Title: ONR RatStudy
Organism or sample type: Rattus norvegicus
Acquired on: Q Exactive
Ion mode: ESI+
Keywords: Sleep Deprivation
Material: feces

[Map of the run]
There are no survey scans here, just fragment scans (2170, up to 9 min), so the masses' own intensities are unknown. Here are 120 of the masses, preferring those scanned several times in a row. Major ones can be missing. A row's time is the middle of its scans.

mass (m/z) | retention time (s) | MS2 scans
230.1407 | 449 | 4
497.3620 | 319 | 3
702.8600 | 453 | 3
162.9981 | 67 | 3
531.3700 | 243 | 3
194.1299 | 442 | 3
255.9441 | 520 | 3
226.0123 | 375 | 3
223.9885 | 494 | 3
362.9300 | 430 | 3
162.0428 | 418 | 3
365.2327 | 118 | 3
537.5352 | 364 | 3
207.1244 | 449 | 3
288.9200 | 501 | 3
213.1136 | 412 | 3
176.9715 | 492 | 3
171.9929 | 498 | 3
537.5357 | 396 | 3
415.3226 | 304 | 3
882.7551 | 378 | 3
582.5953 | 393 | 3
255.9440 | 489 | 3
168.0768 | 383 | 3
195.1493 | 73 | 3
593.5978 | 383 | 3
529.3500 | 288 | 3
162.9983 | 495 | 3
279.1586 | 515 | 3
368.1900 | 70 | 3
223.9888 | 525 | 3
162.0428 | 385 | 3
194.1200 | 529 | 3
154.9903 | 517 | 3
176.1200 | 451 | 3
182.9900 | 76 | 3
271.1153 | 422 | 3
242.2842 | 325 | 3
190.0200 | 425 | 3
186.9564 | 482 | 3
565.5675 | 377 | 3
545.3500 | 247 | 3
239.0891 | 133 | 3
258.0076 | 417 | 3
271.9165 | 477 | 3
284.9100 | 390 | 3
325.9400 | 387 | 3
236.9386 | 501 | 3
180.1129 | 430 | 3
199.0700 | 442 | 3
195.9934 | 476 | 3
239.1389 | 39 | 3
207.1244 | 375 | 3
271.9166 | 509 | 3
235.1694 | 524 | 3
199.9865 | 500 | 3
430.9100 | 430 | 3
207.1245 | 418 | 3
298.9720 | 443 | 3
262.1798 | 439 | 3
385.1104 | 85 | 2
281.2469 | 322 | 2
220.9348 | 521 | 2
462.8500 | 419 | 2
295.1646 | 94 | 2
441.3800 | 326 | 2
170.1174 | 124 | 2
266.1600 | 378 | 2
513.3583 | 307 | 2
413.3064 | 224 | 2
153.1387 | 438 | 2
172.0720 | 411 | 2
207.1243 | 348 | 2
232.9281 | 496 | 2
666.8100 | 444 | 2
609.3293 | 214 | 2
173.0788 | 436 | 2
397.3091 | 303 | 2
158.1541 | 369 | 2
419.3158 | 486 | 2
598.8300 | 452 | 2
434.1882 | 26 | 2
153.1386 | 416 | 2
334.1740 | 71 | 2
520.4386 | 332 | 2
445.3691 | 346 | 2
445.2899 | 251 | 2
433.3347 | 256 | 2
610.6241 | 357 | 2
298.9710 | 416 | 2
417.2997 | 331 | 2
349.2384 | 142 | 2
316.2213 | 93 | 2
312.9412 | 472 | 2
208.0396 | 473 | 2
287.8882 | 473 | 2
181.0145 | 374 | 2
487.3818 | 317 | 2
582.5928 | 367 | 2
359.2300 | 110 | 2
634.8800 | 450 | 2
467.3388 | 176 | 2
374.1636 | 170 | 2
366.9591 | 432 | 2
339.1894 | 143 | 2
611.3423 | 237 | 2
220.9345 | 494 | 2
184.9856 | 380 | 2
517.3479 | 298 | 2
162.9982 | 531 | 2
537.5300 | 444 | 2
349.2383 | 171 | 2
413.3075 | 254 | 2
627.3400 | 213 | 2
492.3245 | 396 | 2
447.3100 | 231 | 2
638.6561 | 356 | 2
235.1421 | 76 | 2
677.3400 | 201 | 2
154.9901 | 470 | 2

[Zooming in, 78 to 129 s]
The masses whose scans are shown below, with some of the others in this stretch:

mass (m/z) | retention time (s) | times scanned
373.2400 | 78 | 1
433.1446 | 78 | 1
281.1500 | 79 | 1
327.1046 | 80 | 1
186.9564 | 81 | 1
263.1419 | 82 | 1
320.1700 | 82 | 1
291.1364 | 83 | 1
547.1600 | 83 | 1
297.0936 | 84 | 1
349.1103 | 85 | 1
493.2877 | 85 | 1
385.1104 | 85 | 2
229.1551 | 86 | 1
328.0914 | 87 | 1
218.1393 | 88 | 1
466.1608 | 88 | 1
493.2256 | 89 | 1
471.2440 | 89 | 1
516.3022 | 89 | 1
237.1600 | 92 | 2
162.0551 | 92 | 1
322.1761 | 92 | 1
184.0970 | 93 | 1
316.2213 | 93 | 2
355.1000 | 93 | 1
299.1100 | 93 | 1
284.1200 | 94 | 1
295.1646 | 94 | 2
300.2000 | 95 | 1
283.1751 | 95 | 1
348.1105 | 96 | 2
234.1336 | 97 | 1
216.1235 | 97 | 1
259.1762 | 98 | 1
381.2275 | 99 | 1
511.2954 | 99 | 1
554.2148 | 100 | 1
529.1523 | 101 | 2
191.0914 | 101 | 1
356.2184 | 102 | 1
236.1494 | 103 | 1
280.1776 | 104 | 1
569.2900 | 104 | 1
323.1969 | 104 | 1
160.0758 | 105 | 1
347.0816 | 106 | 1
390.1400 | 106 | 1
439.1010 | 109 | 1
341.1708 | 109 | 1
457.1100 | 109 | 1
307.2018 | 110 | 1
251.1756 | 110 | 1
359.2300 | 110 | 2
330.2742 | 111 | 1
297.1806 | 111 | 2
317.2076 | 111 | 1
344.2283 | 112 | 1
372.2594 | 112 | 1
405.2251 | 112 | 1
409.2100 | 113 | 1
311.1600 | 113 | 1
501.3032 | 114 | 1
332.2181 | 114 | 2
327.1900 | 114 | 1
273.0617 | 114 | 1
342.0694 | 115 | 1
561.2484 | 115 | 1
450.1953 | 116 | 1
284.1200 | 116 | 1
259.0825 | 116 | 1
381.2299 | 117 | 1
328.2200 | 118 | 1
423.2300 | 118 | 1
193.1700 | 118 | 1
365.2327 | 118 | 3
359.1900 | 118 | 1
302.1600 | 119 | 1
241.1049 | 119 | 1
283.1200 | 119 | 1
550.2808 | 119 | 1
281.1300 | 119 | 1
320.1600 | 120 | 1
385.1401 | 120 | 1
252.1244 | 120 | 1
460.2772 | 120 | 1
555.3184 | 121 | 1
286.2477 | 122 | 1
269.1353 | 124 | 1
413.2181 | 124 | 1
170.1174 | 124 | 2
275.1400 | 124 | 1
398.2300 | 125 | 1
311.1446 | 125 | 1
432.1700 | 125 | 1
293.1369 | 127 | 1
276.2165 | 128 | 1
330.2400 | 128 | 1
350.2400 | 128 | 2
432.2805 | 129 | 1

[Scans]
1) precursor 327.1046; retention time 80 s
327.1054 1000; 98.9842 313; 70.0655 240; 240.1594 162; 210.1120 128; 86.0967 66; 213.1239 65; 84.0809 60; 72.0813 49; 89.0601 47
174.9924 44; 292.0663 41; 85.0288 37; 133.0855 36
Neutral losses: H2O + NH3 to 292.0663. Low-mass fragments fit 89.0601 C4H9O2+, 86.0967 C5H12N+, 85.0288 C4H5O2+, 84.0809 C5H10N+, 72.0813 C4H10N+, 70.0655 C4H8N+. Often a marker: 89.0601 (polyethylene glycol unit), 86.0967 (leucine or isoleucine immonium), 84.0809 (lysine or pipecolate immonium); isomers are possible. No formula scored well. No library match.

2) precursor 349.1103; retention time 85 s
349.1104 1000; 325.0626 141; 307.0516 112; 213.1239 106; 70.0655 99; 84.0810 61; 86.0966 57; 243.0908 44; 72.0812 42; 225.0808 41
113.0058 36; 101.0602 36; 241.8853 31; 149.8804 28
Low-mass fragments fit 101.0602 C5H9O2+, 86.0966 C5H12N+, 84.0810 C5H10N+, 72.0812 C4H10N+, 70.0655 C4H8N+. Often a marker: 86.0966 (leucine or isoleucine immonium), 84.0810 (lysine or pipecolate immonium), 70.0655 (proline immonium); isomers are possible. No formula scored well. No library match.

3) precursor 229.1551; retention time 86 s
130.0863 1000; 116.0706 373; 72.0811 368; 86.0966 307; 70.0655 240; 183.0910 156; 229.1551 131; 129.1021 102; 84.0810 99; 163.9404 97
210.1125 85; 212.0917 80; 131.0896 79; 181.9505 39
Ion C11H21N2O3+, likely [M+H]+ of C11H20N2O3; structure open. Confidence 0.93. Class: Carboxylic acids and derivatives.
Assigned peaks: 229.1551: precursor | 130.0863: C6H12NO2+ | 129.1021: C6H13N2O+ | 116.0706: C5H10NO2+ | 86.0966: C5H12N+ | 84.0810: C5H10N+ | 72.0811: C4H10N+ | 70.0655: C4H8N+

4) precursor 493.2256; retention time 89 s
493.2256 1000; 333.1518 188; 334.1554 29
Ion C20H38NaO12+, likely [M+Na]+ of C20H38O12; structure open. This ion alone may not settle the call. Confidence 0.90.
Assigned peaks: 493.2256: precursor | 333.1518: C13H26NaO8+

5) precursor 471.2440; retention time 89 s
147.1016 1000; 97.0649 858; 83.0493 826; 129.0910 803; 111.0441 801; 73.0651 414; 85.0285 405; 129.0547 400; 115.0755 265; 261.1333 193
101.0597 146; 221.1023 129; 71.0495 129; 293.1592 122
Appears at about the same time as scan 4, and together they fit one molecule, C20H38O12, as [M+Na]+ there and [M+H]+ here. The ion is then C20H39O12+.
Assigned peaks: 293.1592: C13H25O7+ | 261.1333: C12H21O6+ | 221.1023: C9H17O6+ | 147.1016: C7H15O3+ | 129.0910: C7H13O2+ | 129.0547: C6H9O3+ | 115.0755: C6H11O2+ | 111.0441: C6H7O2+ | 101.0597: C5H9O2+ | 97.0649: C6H9O+ | 85.0285: C4H5O2+ | 83.0493: C5H7O+ | 73.0651: C4H9O+ | 71.0495: C4H7O+

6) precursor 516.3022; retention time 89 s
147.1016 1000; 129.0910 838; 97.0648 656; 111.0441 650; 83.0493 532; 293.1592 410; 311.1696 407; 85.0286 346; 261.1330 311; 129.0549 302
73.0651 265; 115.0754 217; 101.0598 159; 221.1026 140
Low-mass fragments fit 85.0286 C4H5O2+, 73.0651 C4H9O+. Formula candidates: C22H46NO12+, score 0.21; C26H46NO7S+, score 0.11. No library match.

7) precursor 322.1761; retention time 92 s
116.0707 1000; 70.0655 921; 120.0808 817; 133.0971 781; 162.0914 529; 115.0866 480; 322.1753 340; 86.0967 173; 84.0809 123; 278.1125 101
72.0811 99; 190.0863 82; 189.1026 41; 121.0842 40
Ion C16H24N3O4+, likely [M+H]+ of C16H23N3O4; structure open. Confidence 1.00. Class: Carboxylic acids and derivatives.
Assigned peaks: 322.1753: precursor | 278.1125: C13H16N3O4+ | 190.0863: C11H12NO2+ | 189.1026: C11H13N2O+ | 162.0914: C10H12NO+ | 133.0971: C5H13N2O2+ | 120.0808: C8H10N+ | 116.0707: C5H10NO2+ | 115.0866: C5H11N2O+ | 86.0967: C5H12N+ | 84.0809: C5H10N+ | 72.0811: C4H10N+ | 70.0655: C4H8N+
Candidates for C16H23N3O4 [M+H]+, with the chance of each: CC(=O)NC(Cc1ccccc1)C(=O)NC(CCCN)C(=O)O (in silico) (0.18) | something else (0.82)

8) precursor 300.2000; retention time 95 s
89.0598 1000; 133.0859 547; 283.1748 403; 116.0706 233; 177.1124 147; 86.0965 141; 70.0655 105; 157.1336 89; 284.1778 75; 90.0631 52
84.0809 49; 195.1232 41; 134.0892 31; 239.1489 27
Composition C12H30NO7+; not identified further. Confidence 1.00. Class: Organooxygen compounds.
Assigned peaks: 283.1748: C12H27O7+ | 195.1232: C8H19O5+ | 133.0859: C6H13O3+ | 89.0598: C4H9O2+

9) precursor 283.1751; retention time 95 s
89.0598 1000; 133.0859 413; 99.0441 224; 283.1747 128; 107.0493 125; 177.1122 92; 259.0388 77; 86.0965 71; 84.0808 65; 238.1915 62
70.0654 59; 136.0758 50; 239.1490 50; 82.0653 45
[M+H]+ of C12H26O7, probably Hexaethylene glycol, OCCOCCOCCOCCOCCOCCO. Confidence 0.86. Class: Organooxygen compounds.
Assigned peaks: 283.1747: precursor | 239.1490: C10H23O6+ | 177.1122: C8H17O4+ from *CCOCCOCCOCCO | 133.0859: C6H13O3+ from *CCOCCOCCO | 107.0493: C7H7O+ | 99.0441: C5H7O2+ | 89.0598: C4H9O2+ from *CCOCCO
Candidates for C12H26O7 [M+H]+, with the chance of each: Hexaethylene glycol, OCCOCCOCCOCCOCCOCCO (0.86) | something else (0.14)

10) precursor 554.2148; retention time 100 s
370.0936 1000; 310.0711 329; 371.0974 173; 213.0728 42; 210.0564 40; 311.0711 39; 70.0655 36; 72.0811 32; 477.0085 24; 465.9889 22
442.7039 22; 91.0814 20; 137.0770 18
Formula candidates: C31H33NNaO7+, score 0.09. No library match.

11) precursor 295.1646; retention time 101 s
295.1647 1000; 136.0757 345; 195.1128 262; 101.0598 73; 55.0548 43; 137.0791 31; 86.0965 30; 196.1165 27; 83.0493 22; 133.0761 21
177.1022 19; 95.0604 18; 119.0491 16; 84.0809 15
Composition C15H23N2O4+; not identified further. Confidence 1.00.
Assigned peaks: 295.1647: precursor | 195.1128: C10H15N2O2+ | 177.1022: C10H13N2O+ | 136.0757: C8H10NO+ | 133.0761: C8H9N2+ | 119.0491: C8H7O+ | 101.0598: C5H9O2+ | 95.0604: C5H7N2+ | 86.0965: C5H12N+ | 84.0809: C5H10N+ | 83.0493: C5H7O+ | 55.0548: C4H7+

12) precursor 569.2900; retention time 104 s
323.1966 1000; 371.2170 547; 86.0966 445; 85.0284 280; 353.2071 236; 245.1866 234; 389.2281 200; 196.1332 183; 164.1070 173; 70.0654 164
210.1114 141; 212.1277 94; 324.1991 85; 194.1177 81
Neutral losses: C6H12O6 to 389.2281, C12H20O10 to 245.1866. Low-mass fragments fit 86.0966 C5H12N+, 85.0284 C4H5O2+, 70.0654 C4H8N+. Often a marker: 86.0966 (leucine or isoleucine immonium), 70.0654 (proline immonium); isomers are possible. No formula scored well. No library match.

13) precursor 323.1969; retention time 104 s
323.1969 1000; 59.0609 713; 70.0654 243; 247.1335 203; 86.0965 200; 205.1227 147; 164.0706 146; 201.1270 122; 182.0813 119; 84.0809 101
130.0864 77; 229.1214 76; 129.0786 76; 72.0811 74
Best ion formula, uncertain: C17H27N2O4+. Confidence 0.74.
Assigned peaks: 323.1969: precursor | 247.1335: C15H19O3+ | 229.1214: C15H17O2+ | 205.1227: C13H17O2+ | 201.1270: C14H17O+ | 182.0813: C9H12NO3+ | 164.0706: C9H10NO2+ | 130.0864: C6H12NO2+ | 86.0965: C5H12N+ | 84.0809: C5H10N+ | 72.0811: C4H10N+ | 70.0654: C4H8N+ | 59.0609: C2H7N2+

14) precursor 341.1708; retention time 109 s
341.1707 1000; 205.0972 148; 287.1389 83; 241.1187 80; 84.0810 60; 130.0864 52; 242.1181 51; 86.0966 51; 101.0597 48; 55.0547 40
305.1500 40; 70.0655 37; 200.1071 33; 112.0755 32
Composition C16H25N2O6+; not identified further. Confidence 0.93.
Assigned peaks: 341.1707: precursor | 305.1500: C16H21N2O4+ | 287.1389: C16H19N2O3+ | 242.1181: C15H16NO2+ | 241.1187: C11H17N2O4+ | 205.0972: C11H13N2O2+ | 200.1071: C13H14NO+ | 130.0864: C6H12NO2+ | 112.0755: C6H10NO+ | 101.0597: C5H9O2+ | 86.0966: C5H12N+ | 84.0810: C5H10N+ | 70.0655: C4H8N+ | 55.0547: C4H7+
Candidates for C16H24N2O6 [M+H]+, with the chance of each: Miridesap, O=C(O)C1CCCN1C(=O)CCCCC(=O)N1CCCC1C(=O)O (0.10) | something else (0.90)

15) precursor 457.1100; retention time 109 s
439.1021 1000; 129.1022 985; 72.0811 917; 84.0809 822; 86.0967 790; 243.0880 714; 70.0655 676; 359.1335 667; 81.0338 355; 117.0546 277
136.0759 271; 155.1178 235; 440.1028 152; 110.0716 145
[M+H]+ of C17H21N4O9P, probably flavin mononucleotide, Cc1cc2nc3c(O)nc(=O)nc-3n(CC(O)C(O)C(O)COP(=O)(O)O)c2cc1C. Confidence 0.83. Class: Pteridines and derivatives.
Assigned peaks: 439.1021: C17H20N4O8P+ | 359.1335: C17H19N4O5+ from *CC(O)C(O)C(O)Cn1c2nc(=O)nc(O)c-2nc2cc(C)c(C)cc21 | 155.1178: C8H15N2O+ | 136.0759: C8H10NO+ | 129.1022: C6H13N2O+ | 117.0546: C5H9O3+ | 110.0716: C5H8N3+ | 86.0967: C5H12N+ | 84.0809: C5H10N+ | 81.0338: C5H5O+ | 72.0811: C4H10N+ | 70.0655: C4H8N+
Candidates for C17H21N4O9P [M+H]+, with the chance of each: flavin mononucleotide, Cc1cc2nc3c(O)nc(=O)nc-3n(CC(O)C(O)C(O)COP(=O)(O)O)c2cc1C (0.83) | Cc1cc2nc3c(=O)[nH]c(=O)nc-3n(CC(O)C(OP(=O)(O)O)C(O)CO)c2cc1C (0.04) | something else (0.13)

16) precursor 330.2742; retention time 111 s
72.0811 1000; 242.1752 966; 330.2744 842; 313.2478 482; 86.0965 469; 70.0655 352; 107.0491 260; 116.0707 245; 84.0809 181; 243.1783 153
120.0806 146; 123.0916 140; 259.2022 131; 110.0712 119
Ion C17H36N3O3+, likely [M+H]+ of C17H35N3O3; structure open. Confidence 0.93.
Assigned peaks: 330.2744: precursor | 313.2478: C17H33N2O3+ | 259.2022: C13H27N2O3+ | 242.1752: C13H24NO3+ | 123.0916: C7H11N2+ | 120.0806: C8H10N+ | 116.0707: C5H10NO2+ | 110.0712: C5H8N3+ | 107.0491: C7H7O+ | 86.0965: C5H12N+ | 84.0809: C5H10N+ | 72.0811: C4H10N+ | 70.0655: C4H8N+

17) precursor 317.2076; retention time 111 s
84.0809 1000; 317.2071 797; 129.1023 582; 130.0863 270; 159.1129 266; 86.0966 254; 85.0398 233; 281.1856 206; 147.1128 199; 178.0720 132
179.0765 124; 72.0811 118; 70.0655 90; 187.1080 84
Ion C15H29N2O5+, likely [M+H]+ of C15H28N2O5; structure open. Confidence 0.96. Class: Carboxylic acids and derivatives.
Assigned peaks: 317.2071: precursor | 281.1856: C15H25N2O3+ | 187.1080: C8H15N2O3+ | 178.0720: C6H12NO5+ | 159.1129: C7H15N2O2+ | 147.1128: C6H15N2O2+ | 130.0863: C6H12NO2+ | 129.1023: C6H13N2O+ | 86.0966: C5H12N+ | 85.0398: C3H5N2O+ | 84.0809: C5H10N+ | 72.0811: C4H10N+ | 70.0655: C4H8N+
Candidates for C15H28N2O5 [M+H]+, with the chance of each: 9-[[(1S)-5-amino-1-carboxypentyl]amino]-9-oxononanoic acid, NCCCCC(NC(=O)CCCCCCCC(=O)O)C(=O)O (in silico) (0.13) | 9-[[(5S)-5-amino-5-carboxypentyl]amino]-9-oxononanoic acid, NC(CCCCNC(=O)CCCCCCCC(=O)O)C(=O)O (0.08) | something else (0.79)

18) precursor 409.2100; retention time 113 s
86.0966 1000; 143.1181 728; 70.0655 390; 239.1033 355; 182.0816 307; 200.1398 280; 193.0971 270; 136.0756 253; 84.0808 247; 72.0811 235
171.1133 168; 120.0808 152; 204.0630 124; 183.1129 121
Ion C19H29N4O6+, likely [M+H]+ of C19H28N4O6; structure open. Confidence 0.97. Class: Polypeptides.
Assigned peaks: 239.1033: C11H15N2O4+ | 200.1398: C9H18N3O2+ | 193.0971: C10H13N2O2+ | 183.1129: C9H15N2O2+ | 182.0816: C9H12NO3+ | 171.1133: C8H15N2O2+ | 143.1181: C7H15N2O+ | 136.0756: C8H10NO+ | 120.0808: C8H10N+ | 86.0966: C5H12N+ | 84.0808: C5H10N+ | 72.0811: C4H10N+ | 70.0655: C4H8N+
Candidates for C19H28N4O6 [M+H]+, with the chance of each: CCC(C)C(N)C(=O)NCC(=O)NCC(=O)NC(Cc1ccc(O)cc1)C(=O)O (in silico) (0.12) | something else (0.88)

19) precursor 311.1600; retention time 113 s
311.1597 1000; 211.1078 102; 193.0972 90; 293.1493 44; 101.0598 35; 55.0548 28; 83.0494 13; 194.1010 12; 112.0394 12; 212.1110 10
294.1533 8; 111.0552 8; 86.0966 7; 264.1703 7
Best ion formula, uncertain: C15H23N2O5+. Confidence 0.68.
Assigned peaks: 311.1597: precursor | 293.1493: C15H21N2O4+ | 211.1078: C10H15N2O3+ | 193.0972: C10H13N2O2+ | 112.0394: C5H6NO2+ | 111.0552: C5H7N2O+ | 101.0598: C5H9O2+ | 86.0966: C5H12N+ | 83.0494: C5H7O+ | 55.0548: C4H7+

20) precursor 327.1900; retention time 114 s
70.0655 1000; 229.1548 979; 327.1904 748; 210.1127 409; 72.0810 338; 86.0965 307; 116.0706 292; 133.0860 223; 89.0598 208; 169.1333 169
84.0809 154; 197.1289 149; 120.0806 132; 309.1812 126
Ion C16H27N2O5+, likely [M+H]+ of C16H26N2O5; structure open. Confidence 0.95. Class: Carboxylic acids and derivatives.
Assigned peaks: 327.1904: precursor | 309.1812: C16H25N2O4+ | 229.1548: C11H21N2O3+ | 210.1127: C11H16NO3+ | 197.1289: C10H17N2O2+ | 169.1333: C9H17N2O+ | 133.0860: C6H13O3+ | 120.0806: C8H10N+ | 116.0706: C5H10NO2+ | 89.0598: C4H9O2+ | 86.0965: C5H12N+ | 84.0809: C5H10N+ | 72.0810: C4H10N+ | 70.0655: C4H8N+

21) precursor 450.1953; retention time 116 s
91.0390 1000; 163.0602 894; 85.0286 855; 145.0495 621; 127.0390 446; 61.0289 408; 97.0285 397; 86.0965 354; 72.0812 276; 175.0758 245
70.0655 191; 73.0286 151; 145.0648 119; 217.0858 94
Composition C19H32NO11+; not identified further. Confidence 1.00.
Assigned peaks: 217.0858: C13H13O3+ | 175.0758: C11H11O2+ | 163.0602: C6H11O5+ | 145.0648: C10H9O+ | 145.0495: C6H9O4+ | 127.0390: C6H7O3+ | 97.0285: C5H5O2+ | 91.0390: C3H7O3+ | 85.0286: C4H5O2+ | 73.0286: C3H5O2+ | 61.0289: C2H5O2+

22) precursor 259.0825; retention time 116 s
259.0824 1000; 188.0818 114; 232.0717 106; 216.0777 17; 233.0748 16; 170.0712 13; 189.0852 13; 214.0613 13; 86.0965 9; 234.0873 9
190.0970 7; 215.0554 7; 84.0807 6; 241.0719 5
Composition C12H11N4O3+; not identified further. Confidence 0.99. Class: Pteridines and derivatives.
Assigned peaks: 259.0824: precursor | 241.0719: C12H9N4O2+ | 232.0717: C11H10N3O3+ | 216.0777: C11H10N3O2+ | 215.0554: C10H7N4O2+ | 214.0613: C11H8N3O2+ | 188.0818: C10H10N3O+ | 170.0712: C10H8N3+

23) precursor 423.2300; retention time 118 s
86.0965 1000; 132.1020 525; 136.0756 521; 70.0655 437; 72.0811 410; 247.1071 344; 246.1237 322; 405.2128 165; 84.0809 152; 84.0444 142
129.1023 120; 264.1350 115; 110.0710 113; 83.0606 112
Low-mass fragments fit 110.0710 C5H8N3+, 86.0965 C5H12N+, 84.0809 C5H10N+, 84.0444 C4H6NO+, 83.0606 C4H7N2+, 72.0811 C4H10N+, 70.0655 C4H8N+. Often a marker: 86.0965 (leucine or isoleucine immonium), 84.0809 (lysine or pipecolate immonium), 70.0655 (proline immonium); isomers are possible. No formula scored well. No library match.

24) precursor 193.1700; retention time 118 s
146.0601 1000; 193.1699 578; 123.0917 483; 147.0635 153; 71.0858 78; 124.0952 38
Composition C12H21N2+; not identified further.

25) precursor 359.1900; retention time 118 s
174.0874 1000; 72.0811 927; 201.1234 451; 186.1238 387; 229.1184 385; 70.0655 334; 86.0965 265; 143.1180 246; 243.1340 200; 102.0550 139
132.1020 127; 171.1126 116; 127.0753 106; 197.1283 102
Low-mass fragments fit 102.0550 C4H8NO2+, 86.0965 C5H12N+, 72.0811 C4H10N+, 70.0655 C4H8N+. Often a marker: 86.0965 (leucine or isoleucine immonium), 70.0655 (proline immonium); isomers are possible. No formula scored well. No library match.

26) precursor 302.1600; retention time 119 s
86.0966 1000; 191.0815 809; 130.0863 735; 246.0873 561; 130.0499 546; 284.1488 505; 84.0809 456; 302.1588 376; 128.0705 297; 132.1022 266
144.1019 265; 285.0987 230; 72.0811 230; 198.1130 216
Ion C14H24NO6+, likely [M+H]+ of C14H23NO6; structure open. Confidence 0.91.
Assigned peaks: 302.1588: precursor | 284.1488: C14H22NO5+ | 198.1130: C10H16NO3+ | 144.1019: C7H14NO2+ | 132.1022: C6H14NO2+ | 130.0863: C6H12NO2+ | 130.0499: C5H8NO3+ | 128.0705: C6H10NO2+ | 86.0966: C5H12N+ | 84.0809: C5H10N+ | 72.0811: C4H10N+

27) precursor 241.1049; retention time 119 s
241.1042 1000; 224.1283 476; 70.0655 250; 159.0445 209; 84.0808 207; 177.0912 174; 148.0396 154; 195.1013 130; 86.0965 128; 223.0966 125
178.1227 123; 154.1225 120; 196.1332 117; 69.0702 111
Low-mass fragments fit 86.0965 C5H12N+, 84.0808 C5H10N+, 70.0655 C4H8N+, 69.0702 C5H9+. Often a marker: 86.0965 (leucine or isoleucine immonium), 84.0808 (lysine or pipecolate immonium), 70.0655 (proline immonium); isomers are possible. No formula scored well. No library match.

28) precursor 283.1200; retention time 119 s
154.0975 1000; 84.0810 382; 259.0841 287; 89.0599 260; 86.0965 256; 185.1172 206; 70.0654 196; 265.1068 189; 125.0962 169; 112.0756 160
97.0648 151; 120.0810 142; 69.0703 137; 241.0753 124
Low-mass fragments fit 120.0810 C8H10N+, 89.0599 C4H9O2+, 86.0965 C5H12N+, 84.0810 C5H10N+, 70.0654 C4H8N+, 69.0703 C5H9+. Often a marker: 89.0599 (polyethylene glycol unit), 86.0965 (leucine or isoleucine immonium), 84.0810 (lysine or pipecolate immonium); isomers are possible. No formula scored well. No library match.

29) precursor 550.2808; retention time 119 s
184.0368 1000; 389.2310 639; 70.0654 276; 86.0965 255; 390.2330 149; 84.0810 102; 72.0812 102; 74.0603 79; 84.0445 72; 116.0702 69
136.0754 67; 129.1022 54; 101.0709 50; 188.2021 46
Formula candidates: C32H40NO7+, score 0.51. Assuming C32H40NO7+: assigned ions: 389.2310 C23H33O5+, 188.2021 C11H26NO+, 136.0754 C8H10NO+, 116.0702 C5H10NO2+, 86.0965 C5H12N+, 84.0810 C5H10N+, 84.0445 C4H6NO+, 74.0603 C3H8NO+, 72.0812 C4H10N+, 70.0654 C4H8N+. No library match.

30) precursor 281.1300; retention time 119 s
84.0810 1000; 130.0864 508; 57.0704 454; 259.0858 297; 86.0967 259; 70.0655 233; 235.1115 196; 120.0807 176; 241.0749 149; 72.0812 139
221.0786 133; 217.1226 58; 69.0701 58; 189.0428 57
Low-mass fragments fit 120.0807 C8H10N+, 86.0967 C5H12N+, 84.0810 C5H10N+, 72.0812 C4H10N+, 70.0655 C4H8N+, 69.0701 C5H9+, 57.0704 C4H9+. Often a marker: 120.0807 (phenylalanine immonium), 86.0967 (leucine or isoleucine immonium), 84.0810 (lysine or pipecolate immonium); isomers are possible. No formula scored well. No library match.

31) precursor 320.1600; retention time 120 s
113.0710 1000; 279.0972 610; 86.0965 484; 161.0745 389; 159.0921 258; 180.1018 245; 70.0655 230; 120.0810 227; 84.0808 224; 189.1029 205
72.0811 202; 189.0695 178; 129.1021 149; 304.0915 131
Ion C16H22N3O4+, likely [M+H]+ of C16H21N3O4; structure open. This scan alone may not settle the call. Confidence 0.71.
Assigned peaks: 189.1029: C11H13N2O+ | 189.0695: C15H9+ | 180.1018: C10H14NO2+ | 159.0921: C10H11N2+ | 129.1021: C6H13N2O+ | 120.0810: C8H10N+ | 113.0710: C5H9N2O+ | 86.0965: C5H12N+ | 84.0808: C5H10N+ | 72.0811: C4H10N+ | 70.0655: C4H8N+

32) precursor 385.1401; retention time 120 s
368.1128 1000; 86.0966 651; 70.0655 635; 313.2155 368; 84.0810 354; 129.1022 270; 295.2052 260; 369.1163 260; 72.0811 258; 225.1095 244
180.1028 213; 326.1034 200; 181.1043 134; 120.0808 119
Neutral losses: NH3 to 368.1128. Formula candidates: C20H21N2O6+, score 0.77; C15H26N2NaO6S+, score 0.16. Assuming C20H21N2O6+: peaks explained: 368.1128 C20H18NO6+, 326.1034 C18H16NO5+, 180.1028 C10H14NO2+, 129.1022 C6H13N2O+, 120.0808 C8H10N+, 86.0966 C5H12N+, 84.0810 C5H10N+, 72.0811 C4H10N+, 70.0655 C4H8N+. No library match.

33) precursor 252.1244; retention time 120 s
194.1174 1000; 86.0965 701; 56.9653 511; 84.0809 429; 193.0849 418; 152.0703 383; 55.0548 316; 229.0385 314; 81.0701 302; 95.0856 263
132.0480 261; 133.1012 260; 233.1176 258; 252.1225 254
Ion C13H18NO4+, likely [M+H]+ of C13H17NO4; structure open. This scan alone may not settle the call. Confidence 0.77.
Assigned peaks: 252.1225: precursor | 194.1174: C11H16NO2+ | 193.0849: C11H13O3+ | 152.0703: C8H10NO2+ | 133.1012: C10H13+ | 95.0856: C7H11+ | 86.0965: C5H12N+ | 84.0809: C5H10N+ | 81.0701: C6H9+ | 55.0548: C4H7+

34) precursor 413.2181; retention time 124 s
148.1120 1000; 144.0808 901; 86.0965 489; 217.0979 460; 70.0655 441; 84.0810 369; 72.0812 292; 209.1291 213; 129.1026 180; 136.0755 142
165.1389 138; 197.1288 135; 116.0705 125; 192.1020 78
Best ion formula, uncertain: C22H29N4O4+. Confidence 0.53.
Assigned peaks: 217.0979: C12H13N2O2+ | 209.1291: C11H17N2O2+ | 197.1288: C10H17N2O2+ | 192.1020: C11H14NO2+ | 165.1389: C10H17N2+ | 148.1120: C10H14N+ | 144.0808: C10H10N+ | 136.0755: C8H10NO+ | 129.1026: C6H13N2O+ | 116.0705: C5H10NO2+ | 86.0965: C5H12N+ | 84.0810: C5H10N+ | 72.0812: C4H10N+ | 70.0655: C4H8N+

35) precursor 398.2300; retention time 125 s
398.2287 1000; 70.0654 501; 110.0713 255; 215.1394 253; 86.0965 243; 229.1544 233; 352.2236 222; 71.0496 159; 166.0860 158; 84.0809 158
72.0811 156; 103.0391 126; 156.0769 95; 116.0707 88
Neutral losses: CH2O2 to 352.2236. Formula candidates: C19H32N3O6+, score 0.54. If right, neutral C19H31N3O6, [M+H]+. Assuming C19H32N3O6+: assigned product ions: 352.2236 C18H30N3O4+, 229.1544 C11H21N2O3+, 215.1394 C10H19N2O3+, 166.0860 C9H12NO2+, 156.0769 C6H10N3O2+, 116.0707 C5H10NO2+, 110.0713 C5H8N3+, 103.0391 C4H7O3+, 86.0965 C5H12N+, 84.0809 C5H10N+, 72.0811 C4H10N+, 71.0496 C4H7O+, 70.0654 C4H8N+. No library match.

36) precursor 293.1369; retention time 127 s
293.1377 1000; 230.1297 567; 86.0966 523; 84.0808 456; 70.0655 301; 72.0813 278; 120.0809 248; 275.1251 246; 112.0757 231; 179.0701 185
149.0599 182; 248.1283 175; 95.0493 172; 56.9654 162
Neutral losses: H2O to 275.1251. Low-mass fragments fit 120.0809 C8H10N+, 86.0966 C5H12N+, 84.0808 C5H10N+, 72.0813 C4H10N+, 70.0655 C4H8N+. Often a marker: 120.0809 (phenylalanine immonium), 86.0966 (leucine or isoleucine immonium), 84.0808 (lysine or pipecolate immonium); isomers are possible. No formula scored well. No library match.

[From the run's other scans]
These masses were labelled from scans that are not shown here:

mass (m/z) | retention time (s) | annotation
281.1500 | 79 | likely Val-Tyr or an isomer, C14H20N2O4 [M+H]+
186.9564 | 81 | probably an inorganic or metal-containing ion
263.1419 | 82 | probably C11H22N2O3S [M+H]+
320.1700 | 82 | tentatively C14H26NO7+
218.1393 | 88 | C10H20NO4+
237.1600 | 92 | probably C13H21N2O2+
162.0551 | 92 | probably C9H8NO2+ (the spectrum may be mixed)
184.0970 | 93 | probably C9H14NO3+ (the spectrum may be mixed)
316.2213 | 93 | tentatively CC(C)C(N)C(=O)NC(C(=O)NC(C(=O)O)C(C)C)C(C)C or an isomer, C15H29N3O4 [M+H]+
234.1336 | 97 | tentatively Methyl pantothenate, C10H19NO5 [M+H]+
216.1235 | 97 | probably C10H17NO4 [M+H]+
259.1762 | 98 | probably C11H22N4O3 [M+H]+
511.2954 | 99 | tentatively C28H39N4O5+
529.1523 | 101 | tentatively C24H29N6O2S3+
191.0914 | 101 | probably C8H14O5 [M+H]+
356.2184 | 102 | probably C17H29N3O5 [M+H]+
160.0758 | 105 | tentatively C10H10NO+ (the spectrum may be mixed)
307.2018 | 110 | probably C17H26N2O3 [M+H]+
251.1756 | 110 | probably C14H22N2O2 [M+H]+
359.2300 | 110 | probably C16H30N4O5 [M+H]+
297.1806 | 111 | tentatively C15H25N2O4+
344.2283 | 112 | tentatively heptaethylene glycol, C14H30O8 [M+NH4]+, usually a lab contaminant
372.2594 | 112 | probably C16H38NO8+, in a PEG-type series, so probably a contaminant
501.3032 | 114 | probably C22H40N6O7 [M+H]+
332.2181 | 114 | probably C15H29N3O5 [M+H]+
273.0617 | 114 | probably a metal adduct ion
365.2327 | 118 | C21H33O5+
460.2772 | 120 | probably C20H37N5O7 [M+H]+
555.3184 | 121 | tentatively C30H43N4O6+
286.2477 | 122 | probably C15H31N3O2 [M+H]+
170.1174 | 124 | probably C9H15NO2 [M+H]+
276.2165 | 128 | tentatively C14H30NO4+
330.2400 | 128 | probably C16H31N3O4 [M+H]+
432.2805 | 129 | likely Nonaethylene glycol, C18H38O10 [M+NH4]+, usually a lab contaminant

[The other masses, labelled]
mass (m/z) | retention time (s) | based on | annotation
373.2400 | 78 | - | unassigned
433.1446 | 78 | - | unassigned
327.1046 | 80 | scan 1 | unassigned
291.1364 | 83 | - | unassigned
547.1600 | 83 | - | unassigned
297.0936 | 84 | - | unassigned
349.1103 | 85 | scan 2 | unassigned
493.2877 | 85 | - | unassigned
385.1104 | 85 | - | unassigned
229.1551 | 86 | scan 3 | probably C11H20N2O3 [M+H]+
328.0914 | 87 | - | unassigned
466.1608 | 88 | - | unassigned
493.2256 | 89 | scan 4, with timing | probably [M+Na]+ of the molecule that gives 471.2440 (C20H38O12)
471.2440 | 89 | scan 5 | probably C20H38O12 [M+H]+
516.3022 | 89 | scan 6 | unassigned
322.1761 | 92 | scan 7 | probably C16H23N3O4 [M+H]+
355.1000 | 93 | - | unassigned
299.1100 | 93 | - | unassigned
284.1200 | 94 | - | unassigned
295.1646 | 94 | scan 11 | C15H23N2O4+
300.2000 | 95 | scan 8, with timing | probably [M+NH4]+ of the molecule that gives 283.1751 (likely Hexaethylene glycol), usually a lab contaminant
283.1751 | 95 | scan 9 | likely Hexaethylene glycol, C12H26O7 [M+H]+, usually a lab contaminant
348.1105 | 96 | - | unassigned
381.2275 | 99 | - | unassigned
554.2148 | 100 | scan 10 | unassigned
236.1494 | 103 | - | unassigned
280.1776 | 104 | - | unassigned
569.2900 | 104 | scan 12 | unassigned
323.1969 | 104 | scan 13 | tentatively C17H27N2O4+
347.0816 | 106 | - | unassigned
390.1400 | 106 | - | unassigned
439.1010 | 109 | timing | probably [M+H-H2O]+ of the molecule that gives 457.1100 (likely flavin mononucleotide)
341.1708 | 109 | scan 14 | C16H25N2O6+
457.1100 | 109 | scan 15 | likely flavin mononucleotide, C17H21N4O9P [M+H]+
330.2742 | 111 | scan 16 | probably C17H35N3O3 [M+H]+
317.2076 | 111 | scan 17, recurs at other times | probably C15H28N2O5 [M+H]+ (perhaps background, or a peak's tail)
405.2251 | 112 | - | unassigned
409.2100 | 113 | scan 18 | probably C19H28N4O6 [M+H]+
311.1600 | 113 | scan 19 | tentatively C15H23N2O5+
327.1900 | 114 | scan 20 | probably C16H26N2O5 [M+H]+
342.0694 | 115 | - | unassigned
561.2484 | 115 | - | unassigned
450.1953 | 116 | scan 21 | C19H32NO11+
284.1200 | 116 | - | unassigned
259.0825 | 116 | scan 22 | C12H11N4O3+
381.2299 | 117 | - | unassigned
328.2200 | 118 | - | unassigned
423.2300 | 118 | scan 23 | unassigned
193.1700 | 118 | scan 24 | probably C12H21N2+
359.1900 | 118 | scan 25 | unassigned
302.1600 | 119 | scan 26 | probably C14H23NO6 [M+H]+
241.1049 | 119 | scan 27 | unassigned
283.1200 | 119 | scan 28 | unassigned
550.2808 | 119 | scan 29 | unassigned
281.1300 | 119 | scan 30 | unassigned
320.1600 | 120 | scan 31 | probably C16H21N3O4 [M+H]+
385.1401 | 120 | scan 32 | unassigned
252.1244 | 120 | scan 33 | probably C13H17NO4 [M+H]+
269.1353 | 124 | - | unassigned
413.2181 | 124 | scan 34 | tentatively C22H29N4O4+
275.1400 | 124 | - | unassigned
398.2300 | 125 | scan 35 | unassigned
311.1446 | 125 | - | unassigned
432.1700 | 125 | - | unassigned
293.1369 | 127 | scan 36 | unassigned
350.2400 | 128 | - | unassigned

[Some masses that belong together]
- At 89 s, 2 masses probably come from one molecule, C20H38O12: 471.2440 [M+H]+ and 493.2256 [M+Na]+.
- At 95 s, 2 masses probably come from one molecule, likely Hexaethylene glycol (C12H26O7), usually a lab contaminant: 283.1751 [M+H]+ and 300.2000 [M+NH4]+.
- At 109 s, 2 masses probably come from one molecule, likely flavin mononucleotide (C17H21N4O9P): 457.1100 [M+H]+ and 439.1010 [M+H-H2O]+.